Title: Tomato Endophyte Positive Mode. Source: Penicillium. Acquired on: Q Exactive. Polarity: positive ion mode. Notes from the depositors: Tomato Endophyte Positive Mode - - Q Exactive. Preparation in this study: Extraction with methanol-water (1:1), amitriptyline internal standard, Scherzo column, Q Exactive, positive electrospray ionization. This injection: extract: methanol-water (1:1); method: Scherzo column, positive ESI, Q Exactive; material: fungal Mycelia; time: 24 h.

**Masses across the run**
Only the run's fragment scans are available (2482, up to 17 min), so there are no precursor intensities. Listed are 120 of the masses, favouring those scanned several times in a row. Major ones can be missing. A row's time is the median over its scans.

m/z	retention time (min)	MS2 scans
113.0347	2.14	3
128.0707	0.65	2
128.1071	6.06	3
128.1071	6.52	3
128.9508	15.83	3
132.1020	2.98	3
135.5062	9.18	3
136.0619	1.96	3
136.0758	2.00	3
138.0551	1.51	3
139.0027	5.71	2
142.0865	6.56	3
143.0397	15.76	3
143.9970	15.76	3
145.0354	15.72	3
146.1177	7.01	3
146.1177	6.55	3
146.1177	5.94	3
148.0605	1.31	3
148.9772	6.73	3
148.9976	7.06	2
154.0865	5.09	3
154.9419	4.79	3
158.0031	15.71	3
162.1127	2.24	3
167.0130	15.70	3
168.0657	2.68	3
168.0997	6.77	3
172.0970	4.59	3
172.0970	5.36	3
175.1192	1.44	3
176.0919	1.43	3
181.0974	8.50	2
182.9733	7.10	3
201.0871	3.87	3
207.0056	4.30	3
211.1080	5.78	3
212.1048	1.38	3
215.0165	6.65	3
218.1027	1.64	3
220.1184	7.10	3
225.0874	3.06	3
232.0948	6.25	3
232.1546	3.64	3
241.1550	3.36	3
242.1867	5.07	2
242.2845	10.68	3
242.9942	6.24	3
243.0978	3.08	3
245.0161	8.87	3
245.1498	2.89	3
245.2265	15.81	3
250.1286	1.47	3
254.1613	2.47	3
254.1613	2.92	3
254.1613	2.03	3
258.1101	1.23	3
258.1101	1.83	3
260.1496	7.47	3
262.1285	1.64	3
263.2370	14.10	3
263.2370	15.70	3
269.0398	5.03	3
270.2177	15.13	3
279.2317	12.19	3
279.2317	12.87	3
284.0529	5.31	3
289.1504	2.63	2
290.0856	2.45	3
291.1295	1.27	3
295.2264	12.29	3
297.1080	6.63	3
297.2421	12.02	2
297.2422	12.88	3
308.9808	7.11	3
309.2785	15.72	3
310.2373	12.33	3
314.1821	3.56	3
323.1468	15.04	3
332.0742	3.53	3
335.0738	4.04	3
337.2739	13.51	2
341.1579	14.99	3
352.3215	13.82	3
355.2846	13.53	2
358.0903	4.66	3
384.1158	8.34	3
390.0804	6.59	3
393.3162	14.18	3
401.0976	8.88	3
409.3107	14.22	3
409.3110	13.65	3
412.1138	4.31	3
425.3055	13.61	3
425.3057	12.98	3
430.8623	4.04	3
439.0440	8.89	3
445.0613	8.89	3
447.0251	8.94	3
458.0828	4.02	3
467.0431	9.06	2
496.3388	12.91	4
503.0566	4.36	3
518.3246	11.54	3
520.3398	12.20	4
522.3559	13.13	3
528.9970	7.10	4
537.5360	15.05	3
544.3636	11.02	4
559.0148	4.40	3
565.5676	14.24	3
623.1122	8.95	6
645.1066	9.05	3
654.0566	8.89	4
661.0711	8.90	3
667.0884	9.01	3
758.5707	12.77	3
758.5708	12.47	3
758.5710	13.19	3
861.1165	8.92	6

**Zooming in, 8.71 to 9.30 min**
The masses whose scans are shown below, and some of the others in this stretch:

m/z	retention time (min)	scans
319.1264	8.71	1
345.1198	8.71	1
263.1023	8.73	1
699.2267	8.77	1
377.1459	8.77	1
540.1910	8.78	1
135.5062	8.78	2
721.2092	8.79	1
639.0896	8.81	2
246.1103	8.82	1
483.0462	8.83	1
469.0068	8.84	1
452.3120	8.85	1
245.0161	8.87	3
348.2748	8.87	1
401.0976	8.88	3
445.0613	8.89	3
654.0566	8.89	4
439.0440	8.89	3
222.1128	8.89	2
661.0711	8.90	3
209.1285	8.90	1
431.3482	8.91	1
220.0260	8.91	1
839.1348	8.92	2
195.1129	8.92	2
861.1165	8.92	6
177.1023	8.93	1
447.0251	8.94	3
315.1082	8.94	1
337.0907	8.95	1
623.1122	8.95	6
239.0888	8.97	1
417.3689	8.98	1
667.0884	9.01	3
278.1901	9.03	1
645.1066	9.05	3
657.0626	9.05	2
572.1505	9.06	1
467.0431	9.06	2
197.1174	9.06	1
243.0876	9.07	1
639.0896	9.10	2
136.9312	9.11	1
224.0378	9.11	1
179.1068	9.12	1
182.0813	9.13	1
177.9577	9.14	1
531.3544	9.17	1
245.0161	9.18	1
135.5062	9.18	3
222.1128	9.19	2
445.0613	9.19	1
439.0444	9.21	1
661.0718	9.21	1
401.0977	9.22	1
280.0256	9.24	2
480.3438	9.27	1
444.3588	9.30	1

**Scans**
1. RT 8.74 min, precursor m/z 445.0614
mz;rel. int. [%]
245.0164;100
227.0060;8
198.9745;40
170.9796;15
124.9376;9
No formula scored well. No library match.

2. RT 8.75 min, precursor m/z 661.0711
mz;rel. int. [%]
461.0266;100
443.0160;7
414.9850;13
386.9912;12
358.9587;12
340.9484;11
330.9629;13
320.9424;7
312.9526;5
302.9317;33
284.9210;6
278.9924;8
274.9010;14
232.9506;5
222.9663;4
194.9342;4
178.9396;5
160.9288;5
Likely inorganic or metal-containing ion. Confidence 0.80.

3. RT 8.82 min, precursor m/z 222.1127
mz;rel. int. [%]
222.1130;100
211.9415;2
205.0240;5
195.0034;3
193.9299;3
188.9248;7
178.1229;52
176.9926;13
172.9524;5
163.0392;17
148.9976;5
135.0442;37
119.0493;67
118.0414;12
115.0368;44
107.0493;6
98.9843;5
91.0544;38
Composition C12H16NO3+; not identified further. Confidence 1.00.
Fragment ions:
222.1130 C12H16NO3+ (precursor)
178.1229 C11H16NO+ (CO2 lost)
163.0392 C9H7O3+ (C3H9N lost)
135.0442 C8H7O2+ (C4H9NO lost)
119.0493 C8H7O+
118.0414 C8H6O+•
107.0493 C7H7O+
91.0544 C7H7+

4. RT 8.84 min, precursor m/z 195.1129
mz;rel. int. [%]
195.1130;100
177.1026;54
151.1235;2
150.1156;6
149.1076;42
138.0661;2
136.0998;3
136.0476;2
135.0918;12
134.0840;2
Ion C10H15N2O2+, likely [M+H]+ of C10H14N2O2; structure open. Confidence 0.92.
Ranked candidates for C10H14N2O2 [M+H]+:
Cc1nc(C)c(CCC(=O)O)nc1C (in silico) (0.14)
none of these (0.86)
Fragment ions:
195.1130 C10H15N2O2+ (precursor)
177.1026 C10H13N2O+ (H2O lost)
150.1156 C9H14N2+•
149.1076 C9H13N2+ (CH2O2 lost)
135.0918 C8H11N2+ (C2H4O2 lost)

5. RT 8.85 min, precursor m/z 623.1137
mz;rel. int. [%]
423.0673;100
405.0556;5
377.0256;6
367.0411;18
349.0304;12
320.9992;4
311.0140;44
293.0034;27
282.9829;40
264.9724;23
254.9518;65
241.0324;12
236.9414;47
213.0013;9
Ranked ion formulas (unconfirmed): C25H29NaO15P+, score 0.18. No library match.

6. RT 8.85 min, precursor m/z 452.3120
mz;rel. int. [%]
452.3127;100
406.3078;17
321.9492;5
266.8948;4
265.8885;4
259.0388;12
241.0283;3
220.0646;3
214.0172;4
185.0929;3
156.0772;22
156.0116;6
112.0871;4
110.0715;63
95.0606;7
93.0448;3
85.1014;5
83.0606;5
Ion C24H42N3O5+, likely [M+H]+ of C24H41N3O5; structure open. Confidence 0.87.
Ranked candidates for C24H41N3O5 [M+H]+:
O=C(O)CCCCCCCCCCCCCCCCC(=O)NC(Cc1cnc[nH]1)C(=O)O (in silico) (0.11)
none of these (0.89)
Fragment ions:
452.3127 C24H42N3O5+ (precursor)
406.3078 C23H40N3O3+ (CH2O2 lost)
185.0929 C8H13N2O3+
156.0772 C6H10N3O2+
112.0871 C5H10N3+
110.0715 C5H8N3+
95.0606 C5H7N2+
93.0448 C5H5N2+
85.1014 C6H13+
83.0606 C4H7N2+

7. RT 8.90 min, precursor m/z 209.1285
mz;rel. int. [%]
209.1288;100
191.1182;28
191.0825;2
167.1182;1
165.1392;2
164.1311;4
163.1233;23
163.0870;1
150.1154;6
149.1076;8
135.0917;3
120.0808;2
Best ion formula, uncertain: C11H17N2O2+. This spectrum alone may not be enough to confirm it. Confidence 0.84.
Fragment ions:
209.1288 C11H17N2O2+ (precursor)
191.1182 C11H15N2O+ (H2O lost)
167.1182 C9H15N2O+ (C2H2O lost)
165.1392 C10H17N2+ (CO2 lost)
164.1311 C10H16N2+•
163.1233 C10H15N2+ (CH2O2 lost)
163.0870 C9H11N2O+ (C2H6O lost)
150.1154 C9H14N2+•
149.1076 C9H13N2+ (C2H4O2 lost)
135.0917 C8H11N2+ (C3H6O2 lost)
120.0808 C8H10N+ (C3H7NO2 lost)

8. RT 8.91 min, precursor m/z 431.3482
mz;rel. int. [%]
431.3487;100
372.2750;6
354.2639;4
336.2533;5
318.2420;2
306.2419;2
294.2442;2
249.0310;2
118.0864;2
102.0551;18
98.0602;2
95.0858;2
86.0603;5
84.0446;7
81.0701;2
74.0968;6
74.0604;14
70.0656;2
Best ion formula, uncertain: C23H47N2O5+. Confidence 0.79.
Fragment ions:
431.3487 C23H47N2O5+ (precursor)
372.2750 C20H38NO5+ (C3H9N lost)
354.2639 C20H36NO4+
336.2533 C20H34NO3+
318.2420 C20H32NO2+
118.0864 C5H12NO2+
102.0551 C4H8NO2+
98.0602 C5H8NO+
95.0858 C7H11+
86.0603 C4H8NO+
84.0446 C4H6NO+
81.0701 C6H9+
74.0968 C4H12N+
74.0604 C3H8NO+
70.0656 C4H8N+

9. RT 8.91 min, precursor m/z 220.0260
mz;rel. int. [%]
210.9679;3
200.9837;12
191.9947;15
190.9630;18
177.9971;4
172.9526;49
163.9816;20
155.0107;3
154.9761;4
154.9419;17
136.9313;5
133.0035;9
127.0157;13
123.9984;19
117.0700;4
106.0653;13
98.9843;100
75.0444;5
Losses from the precursor: C2H4 to 191.9947. By mass alone: 75.0444 C3H7O2+. No formula scored well. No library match.

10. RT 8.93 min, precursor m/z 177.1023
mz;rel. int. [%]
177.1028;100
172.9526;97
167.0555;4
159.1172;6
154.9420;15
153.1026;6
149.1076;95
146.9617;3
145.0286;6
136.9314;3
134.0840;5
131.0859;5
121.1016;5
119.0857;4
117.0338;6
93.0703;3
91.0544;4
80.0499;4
Elutes with scan 4, and the two masses fit one molecule, C10H14N2O2, as [M+H]+ there and [M+H-H2O]+ here. The ion is then C10H13N2O+.

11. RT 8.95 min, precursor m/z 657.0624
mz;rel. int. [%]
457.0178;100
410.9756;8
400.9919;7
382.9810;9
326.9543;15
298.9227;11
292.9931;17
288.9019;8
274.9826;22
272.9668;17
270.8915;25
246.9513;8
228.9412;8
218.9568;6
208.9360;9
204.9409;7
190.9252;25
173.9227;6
Likely inorganic or metal-containing ion. Confidence 0.80.

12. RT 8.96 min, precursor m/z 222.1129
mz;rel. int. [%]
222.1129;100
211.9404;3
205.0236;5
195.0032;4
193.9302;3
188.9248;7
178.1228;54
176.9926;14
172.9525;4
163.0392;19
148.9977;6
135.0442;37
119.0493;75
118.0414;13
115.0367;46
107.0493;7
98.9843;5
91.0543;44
Composition C12H16NO3+; not identified further. Confidence 1.00.
Fragment ions:
222.1129 C12H16NO3+ (precursor)
178.1228 C11H16NO+ (CO2 lost)
163.0392 C9H7O3+ (C3H9N lost)
135.0442 C8H7O2+ (C4H9NO lost)
119.0493 C8H7O+
118.0414 C8H6O+•
107.0493 C7H7O+
91.0543 C7H7+

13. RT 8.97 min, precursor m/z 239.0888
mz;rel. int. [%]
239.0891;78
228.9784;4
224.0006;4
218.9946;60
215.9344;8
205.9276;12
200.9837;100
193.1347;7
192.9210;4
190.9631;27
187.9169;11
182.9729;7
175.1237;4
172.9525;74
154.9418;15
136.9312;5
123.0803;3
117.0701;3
Best ion formula, uncertain: C10H16NaO5+. This scan alone may not settle the call. Some main peaks are unassigned, so the spectrum may be mixed.

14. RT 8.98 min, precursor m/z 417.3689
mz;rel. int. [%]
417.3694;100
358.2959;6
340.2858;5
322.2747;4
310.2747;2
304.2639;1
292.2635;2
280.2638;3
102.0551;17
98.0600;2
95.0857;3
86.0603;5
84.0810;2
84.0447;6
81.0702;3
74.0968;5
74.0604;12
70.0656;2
Best ion formula, uncertain: C23H49N2O4+. Confidence 0.66.
Fragment ions:
417.3694 C23H49N2O4+ (precursor)
358.2959 C20H40NO4+ (C3H9N lost)
340.2858 C20H38NO3+
322.2747 C20H36NO2+
304.2639 C20H34NO+
102.0551 C4H8NO2+
98.0600 C5H8NO+
95.0857 C7H11+
86.0603 C4H8NO+
84.0810 C5H10N+
84.0447 C4H6NO+
81.0702 C6H9+
74.0968 C4H12N+
74.0604 C3H8NO+
70.0656 C4H8N+

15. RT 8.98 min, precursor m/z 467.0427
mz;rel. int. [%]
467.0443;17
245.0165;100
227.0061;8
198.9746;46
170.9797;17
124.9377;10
Ranked ion formulas (unconfirmed): C15H19N2O11S2+, score 0.45. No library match.

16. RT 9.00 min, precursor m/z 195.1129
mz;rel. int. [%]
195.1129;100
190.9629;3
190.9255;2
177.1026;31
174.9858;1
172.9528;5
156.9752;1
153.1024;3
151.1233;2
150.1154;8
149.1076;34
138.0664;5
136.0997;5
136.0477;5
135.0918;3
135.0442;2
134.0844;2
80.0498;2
Ion C10H15N2O2+, likely [M+H]+ of C10H14N2O2; structure open. Confidence 0.89.
Ranked candidates for C10H14N2O2 [M+H]+:
Cc1nc(C)c(CCC(=O)O)nc1C (in silico) (0.14)
none of these (0.86)
Fragment ions:
195.1129 C10H15N2O2+ (precursor)
177.1026 C10H13N2O+ (H2O lost)
153.1024 C8H13N2O+ (C2H2O lost)
151.1233 C9H15N2+ (CO2 lost)
150.1154 C9H14N2+•
149.1076 C9H13N2+ (CH2O2 lost)
136.0997 C8H12N2+•
135.0918 C8H11N2+ (C2H4O2 lost)
135.0442 C8H7O2+ (C2H8N2 lost)
80.0498 C5H6N+

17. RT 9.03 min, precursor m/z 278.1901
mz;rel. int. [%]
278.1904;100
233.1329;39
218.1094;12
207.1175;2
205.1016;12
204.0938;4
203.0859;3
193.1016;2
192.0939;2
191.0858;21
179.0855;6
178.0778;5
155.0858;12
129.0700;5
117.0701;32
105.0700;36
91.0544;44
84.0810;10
[M+H]+ of Amitriptyline (C20H23N); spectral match. CN(C)CCC=C1c2ccccc2CCc2ccccc21.
Fragment ions:
278.1904 C20H24N+ (precursor)
233.1329 C18H17+ (C2H7N lost)
218.1094 C17H14+•
207.1175 C16H15+ (*C=C1c2ccccc2CCc2ccccc21)
205.1016 C16H13+ (*C=C1c2ccccc2CCc2ccccc21)
193.1016 C15H13+ (C5H11N lost)
191.0858 C15H11+ (C5H13N lost)
179.0855 C14H11+ (C6H13N lost)
178.0778 C14H10+•
155.0858 C12H11+
129.0700 C10H9+
117.0701 C9H9+
105.0700 C8H9+
91.0544 C7H7+ benzyl/tropylium
84.0810 C5H10N+

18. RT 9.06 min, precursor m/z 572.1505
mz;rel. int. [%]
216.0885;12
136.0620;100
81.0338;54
[M+H]+ of C20H26N7O11P; a weak lead is Cc1cn(C2CC(O)C(COP(=O)(O)OCC3OC(n4cnc5c(N)ncnc54)C(O)C3O)O2)c(=O)[nH]c1=O or something close to it. Confidence 0.51. Class: Pyrimidine nucleotides.
Ranked candidates for C20H26N7O11P [M+H]+:
Cc1cn(C2CC(O)C(COP(=O)(O)OCC3OC(n4cnc5c(N)ncnc54)C(O)C3O)O2)c(=O)[nH]c1=O (0.16)
Cc1cn(C2CC(O)C(COP(=O)(O)OC3C(CO)OC(n4cnc5c(N)ncnc54)C3O)O2)c(=O)[nH]c1=O (in silico) (0.05)
Cc1cn(C2CC(OP(=O)(O)OCC3OC(n4cnc5c(N)ncnc54)C(O)C3O)C(CO)O2)c(=O)[nH]c1=O (in silico) (0.03)
none of these (0.76)
Fragment ions:
216.0885 C10H10N5O+
136.0620 C5H6N5+
81.0338 C5H5O+

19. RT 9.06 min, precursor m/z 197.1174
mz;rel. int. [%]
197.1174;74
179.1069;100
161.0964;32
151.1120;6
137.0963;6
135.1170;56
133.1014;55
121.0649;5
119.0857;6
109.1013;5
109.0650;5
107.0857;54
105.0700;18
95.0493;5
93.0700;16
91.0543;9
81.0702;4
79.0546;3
Putatively Loliolide (C11H16O3, [M+H]+): CC1(C)CC(O)CC2(C)OC(=O)C=C12.
Fragment ions:
197.1174 C11H17O3+ (precursor)
179.1069 C11H15O2+ (H2O lost)
161.0964 C11H13O+ (2 H2O lost)
151.1120 C10H15O+ (CH2O2 lost)
137.0963 C9H13O+ (C2H4O2 lost)
135.1170 C10H15+ (CH2O3 lost)
133.1014 C10H13+ (CH2O2 + H2O lost)
121.0649 C8H9O+ (C3H8O2 lost)
119.0857 C9H11+ (C2H6O3 lost)
109.1013 C8H13+ (C3H4O3 lost)
109.0650 C7H9O+ (C4H8O2 lost)
107.0857 C8H11+ (C3H6O3 lost)
105.0700 C8H9+ (C3H8O3 lost)
95.0493 C6H7O+
93.0700 C7H9+
91.0543 C7H7+
81.0702 C6H9+
79.0546 C6H7+

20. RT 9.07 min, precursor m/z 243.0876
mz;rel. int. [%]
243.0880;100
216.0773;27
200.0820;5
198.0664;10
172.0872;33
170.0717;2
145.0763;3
Neutral formula C12H10N4O2 ([M+H]+); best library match lumichrome, SMILES Cc1cc2nc3nc(O)nc(O)c3nc2cc1C.
Fragment ions:
243.0880 C12H11N4O2+ (precursor)
216.0773 C11H10N3O2+ (HCN lost)
200.0820 C11H10N3O+ (HNCO lost)
198.0664 C11H8N3O+ (CH3NO lost)
172.0872 C10H10N3+ (C2HNO2 lost)
170.0717 C10H8N3+ (C2H3NO2 lost)
145.0763 C9H9N2+ (C3H2N2O2 lost)

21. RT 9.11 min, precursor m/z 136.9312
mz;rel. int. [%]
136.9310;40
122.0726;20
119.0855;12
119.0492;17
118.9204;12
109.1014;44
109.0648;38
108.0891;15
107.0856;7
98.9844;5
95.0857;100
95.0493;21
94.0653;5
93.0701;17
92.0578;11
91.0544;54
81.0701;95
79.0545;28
Losses from the precursor: H2O to 118.9204. No formula scored well. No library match.

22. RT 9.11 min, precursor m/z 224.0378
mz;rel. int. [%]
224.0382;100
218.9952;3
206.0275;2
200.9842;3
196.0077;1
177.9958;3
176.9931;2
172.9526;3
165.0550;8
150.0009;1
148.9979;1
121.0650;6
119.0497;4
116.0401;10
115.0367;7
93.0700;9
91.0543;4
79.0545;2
Losses from the precursor: H2O to 206.0275, C2H6O to 177.9958. By mass alone: 121.0650 C8H9O+, 93.0700 C7H9+, 91.0543 C7H7+, 79.0545 C6H7+. Commonly read as 91.0543 (benzyl or tropylium), though other structures fit. No formula scored well. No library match.

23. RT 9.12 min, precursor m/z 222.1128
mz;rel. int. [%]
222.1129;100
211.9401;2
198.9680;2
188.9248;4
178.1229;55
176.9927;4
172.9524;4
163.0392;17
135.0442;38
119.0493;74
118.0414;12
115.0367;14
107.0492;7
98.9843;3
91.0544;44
Composition C12H16NO3+; not identified further. Confidence 1.00.
Fragment ions:
222.1129 C12H16NO3+ (precursor)
178.1229 C11H16NO+ (CO2 lost)
163.0392 C9H7O3+ (C3H9N lost)
135.0442 C8H7O2+ (C4H9NO lost)
119.0493 C8H7O+
118.0414 C8H6O+•
107.0492 C7H7O+
91.0544 C7H7+

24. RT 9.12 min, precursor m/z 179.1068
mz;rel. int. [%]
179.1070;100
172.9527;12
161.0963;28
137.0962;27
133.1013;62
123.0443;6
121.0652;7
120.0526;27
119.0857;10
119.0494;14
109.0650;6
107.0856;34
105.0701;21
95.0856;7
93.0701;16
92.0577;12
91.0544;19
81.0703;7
Appears at about the same time as scan 19, and together they fit one molecule, C11H16O3, as [M+H]+ there and [M+H-H2O]+ here. So this ion is probably C11H15O2+.
Fragment ions:
179.1070 C11H15O2+ (precursor)
161.0963 C11H13O+ (H2O lost)
137.0962 C9H13O+ (C2H2O lost)
133.1013 C10H13+ (CH2O2 lost)
123.0443 C7H7O2+ (C4H8 lost)
121.0652 C8H9O+ (C3H6O lost)
119.0857 C9H11+ (C2H4O2 lost)
119.0494 C8H7O+ (C3H8O lost)
109.0650 C7H9O+ (C4H6O lost)
107.0856 C8H11+ (C3H4O2 lost)
105.0701 C8H9+ (C3H6O2 lost)
95.0856 C7H11+ (C4H4O2 lost)
93.0701 C7H9+ (C4H6O2 lost)
91.0544 C7H7+ (C4H8O2 lost)
81.0703 C6H9+ (C5H6O2 lost)

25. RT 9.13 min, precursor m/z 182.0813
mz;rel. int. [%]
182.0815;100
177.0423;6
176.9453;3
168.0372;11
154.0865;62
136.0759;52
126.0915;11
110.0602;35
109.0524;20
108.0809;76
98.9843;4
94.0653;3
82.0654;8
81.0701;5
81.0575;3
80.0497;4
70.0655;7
Composition C9H12NO3+; not identified further. Confidence 0.98.
Fragment ions:
182.0815 C9H12NO3+ (precursor)
154.0865 C8H12NO2+ (CO lost)
136.0759 C8H10NO+ (CH2O2 lost)
126.0915 C7H12NO+ (C2O2 lost)
110.0602 C6H8NO+ (C3H4O2 lost)
109.0524 C6H7NO+•
108.0809 C7H10N+ (C2H2O3 lost)
82.0654 C5H8N+
81.0701 C6H9+
80.0497 C5H6N+
70.0655 C4H8N+

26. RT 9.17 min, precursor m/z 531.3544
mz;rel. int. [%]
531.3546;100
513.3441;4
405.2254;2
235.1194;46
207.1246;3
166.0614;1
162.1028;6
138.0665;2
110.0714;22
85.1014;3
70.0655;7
By mass alone: 162.1028 C9H12N3+, 110.0714 C5H8N3+, 85.1014 C6H13+, 70.0655 C4H8N+. Commonly read as 110.0714 (histidine immonium), though other structures fit. Ranked ion formulas (unconfirmed): C29H47N4O5+, score 0.47. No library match.

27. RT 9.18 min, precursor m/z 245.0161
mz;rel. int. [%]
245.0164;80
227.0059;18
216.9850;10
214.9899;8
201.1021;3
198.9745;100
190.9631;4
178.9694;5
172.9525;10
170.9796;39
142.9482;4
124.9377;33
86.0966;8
Likely inorganic or metal-containing ion. Confidence 0.80.

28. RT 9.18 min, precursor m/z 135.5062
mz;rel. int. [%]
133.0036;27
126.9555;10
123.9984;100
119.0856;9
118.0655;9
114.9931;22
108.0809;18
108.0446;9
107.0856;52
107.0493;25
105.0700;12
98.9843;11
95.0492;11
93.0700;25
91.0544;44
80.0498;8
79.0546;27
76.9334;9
No formula scored well. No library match.

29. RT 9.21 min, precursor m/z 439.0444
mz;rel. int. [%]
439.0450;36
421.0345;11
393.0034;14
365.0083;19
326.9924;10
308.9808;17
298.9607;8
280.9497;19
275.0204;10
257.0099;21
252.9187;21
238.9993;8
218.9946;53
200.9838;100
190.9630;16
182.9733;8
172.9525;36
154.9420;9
Losses from the precursor: H2O to 421.0345, C2H6O to 393.0034. No formula scored well. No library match.

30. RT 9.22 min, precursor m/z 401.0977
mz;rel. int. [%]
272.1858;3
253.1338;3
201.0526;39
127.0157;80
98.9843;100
Best ion formula, uncertain: C10H27O12P2+. Confidence 0.81.
Fragment ions:
201.0526 C5H14O6P+
127.0157 C2H8O4P+
98.9843 H4O4P+

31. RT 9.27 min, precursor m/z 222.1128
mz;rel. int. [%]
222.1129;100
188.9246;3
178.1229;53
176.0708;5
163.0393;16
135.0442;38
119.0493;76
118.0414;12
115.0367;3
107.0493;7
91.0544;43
Composition C12H16NO3+; not identified further. Confidence 1.00.
Fragment ions:
222.1129 C12H16NO3+ (precursor)
178.1229 C11H16NO+ (CO2 lost)
176.0708 C10H10NO2+ (C2H6O lost)
163.0393 C9H7O3+ (C3H9N lost)
135.0442 C8H7O2+ (C4H9NO lost)
119.0493 C8H7O+
118.0414 C8H6O+•
107.0493 C7H7O+
91.0544 C7H7+

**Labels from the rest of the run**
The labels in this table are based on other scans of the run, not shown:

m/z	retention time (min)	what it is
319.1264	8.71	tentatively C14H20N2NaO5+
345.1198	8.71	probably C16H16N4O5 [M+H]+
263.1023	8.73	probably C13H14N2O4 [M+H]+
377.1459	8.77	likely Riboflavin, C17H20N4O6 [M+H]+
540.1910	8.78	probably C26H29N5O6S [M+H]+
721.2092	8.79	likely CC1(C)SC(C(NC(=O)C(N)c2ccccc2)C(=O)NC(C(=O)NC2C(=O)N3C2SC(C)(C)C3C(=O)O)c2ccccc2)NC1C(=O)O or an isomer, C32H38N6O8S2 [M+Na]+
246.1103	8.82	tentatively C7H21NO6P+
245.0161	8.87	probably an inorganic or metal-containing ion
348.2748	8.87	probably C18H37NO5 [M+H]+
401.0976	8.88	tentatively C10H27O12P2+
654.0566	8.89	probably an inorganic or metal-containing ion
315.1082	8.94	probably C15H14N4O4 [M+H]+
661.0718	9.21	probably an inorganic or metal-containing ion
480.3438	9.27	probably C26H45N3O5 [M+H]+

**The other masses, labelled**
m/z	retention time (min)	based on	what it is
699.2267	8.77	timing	probably [M+H]+ of the molecule that gives 721.2092 (C32H38N6O8S2)
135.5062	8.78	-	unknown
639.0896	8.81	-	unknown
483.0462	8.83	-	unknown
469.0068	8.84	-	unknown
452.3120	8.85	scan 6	probably C24H41N3O5 [M+H]+
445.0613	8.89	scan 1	unknown
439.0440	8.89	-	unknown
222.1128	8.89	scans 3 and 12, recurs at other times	C12H16NO3+ (perhaps background, or a peak's tail)
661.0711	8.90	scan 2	probably an inorganic or metal-containing ion
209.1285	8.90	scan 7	tentatively C11H17N2O2+
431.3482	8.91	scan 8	tentatively C23H47N2O5+
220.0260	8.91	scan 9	unknown
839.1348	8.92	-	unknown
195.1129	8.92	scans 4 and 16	probably C10H14N2O2 [M+H]+
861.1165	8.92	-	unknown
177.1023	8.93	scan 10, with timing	probably [M+H-H2O]+ of the molecule that gives 195.1129 (C10H14N2O2)
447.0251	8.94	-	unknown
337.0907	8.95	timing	probably [M+Na]+ of the molecule that gives 315.1082 (C15H14N4O4)
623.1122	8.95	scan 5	unknown
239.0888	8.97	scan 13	tentatively C10H16NaO5+ (the spectrum may be mixed)
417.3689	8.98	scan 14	tentatively C23H49N2O4+
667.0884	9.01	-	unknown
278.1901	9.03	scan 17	putatively Amitriptyline, C20H23N [M+H]+
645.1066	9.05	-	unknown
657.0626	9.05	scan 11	probably an inorganic or metal-containing ion
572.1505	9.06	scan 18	tentatively Cc1cn(C2CC(O)C(COP(=O)(O)OCC3OC(n4cnc5c(N)ncnc54)C(O)C3O)O2)c(=O)[nH]c1=O or an isomer, C20H26N7O11P [M+H]+
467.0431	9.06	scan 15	unknown
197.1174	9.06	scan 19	putatively Loliolide, C11H16O3 [M+H]+
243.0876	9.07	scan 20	putatively lumichrome, C12H10N4O2 [M+H]+
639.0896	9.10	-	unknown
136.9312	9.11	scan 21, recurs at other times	unknown (perhaps background, or a peak's tail)
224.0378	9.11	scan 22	unknown
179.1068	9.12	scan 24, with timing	probably [M+H-H2O]+ of the molecule that gives 197.1174 (putatively Loliolide)
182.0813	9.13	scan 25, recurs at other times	C9H12NO3+ (perhaps background, or a peak's tail)
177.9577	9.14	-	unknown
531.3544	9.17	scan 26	unknown
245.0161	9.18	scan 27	probably an inorganic or metal-containing ion
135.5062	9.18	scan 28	unknown
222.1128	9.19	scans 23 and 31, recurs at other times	C12H16NO3+ (perhaps background, or a peak's tail)
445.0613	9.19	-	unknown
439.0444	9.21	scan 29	unknown
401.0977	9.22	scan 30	tentatively C10H27O12P2+
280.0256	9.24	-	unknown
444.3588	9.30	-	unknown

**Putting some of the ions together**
- At 8.79 min, 2 masses probably come from one molecule, likely CC1(C)SC(C(NC(=O)C(N)c2ccccc2)C(=O)NC(C(=O)NC2C(=O)N3C2SC(C)(C)C3C(=O)O)c2ccccc2)NC1C(=O)O or an isomer (C32H38N6O8S2): 721.2092 [M+Na]+ and 699.2267 [M+H]+.
- At 8.92 min, 2 masses probably come from one molecule, C10H14N2O2: 195.1129 [M+H]+ and 177.1023 [M+H-H2O]+.
- At 8.94 min, 2 masses probably come from one molecule, C15H14N4O4: 315.1082 [M+H]+ and 337.0907 [M+Na]+.
- At 9.06 min, 2 masses probably come from one molecule, putatively Loliolide (C11H16O3): 197.1174 [M+H]+ and 179.1068 [M+H-H2O]+.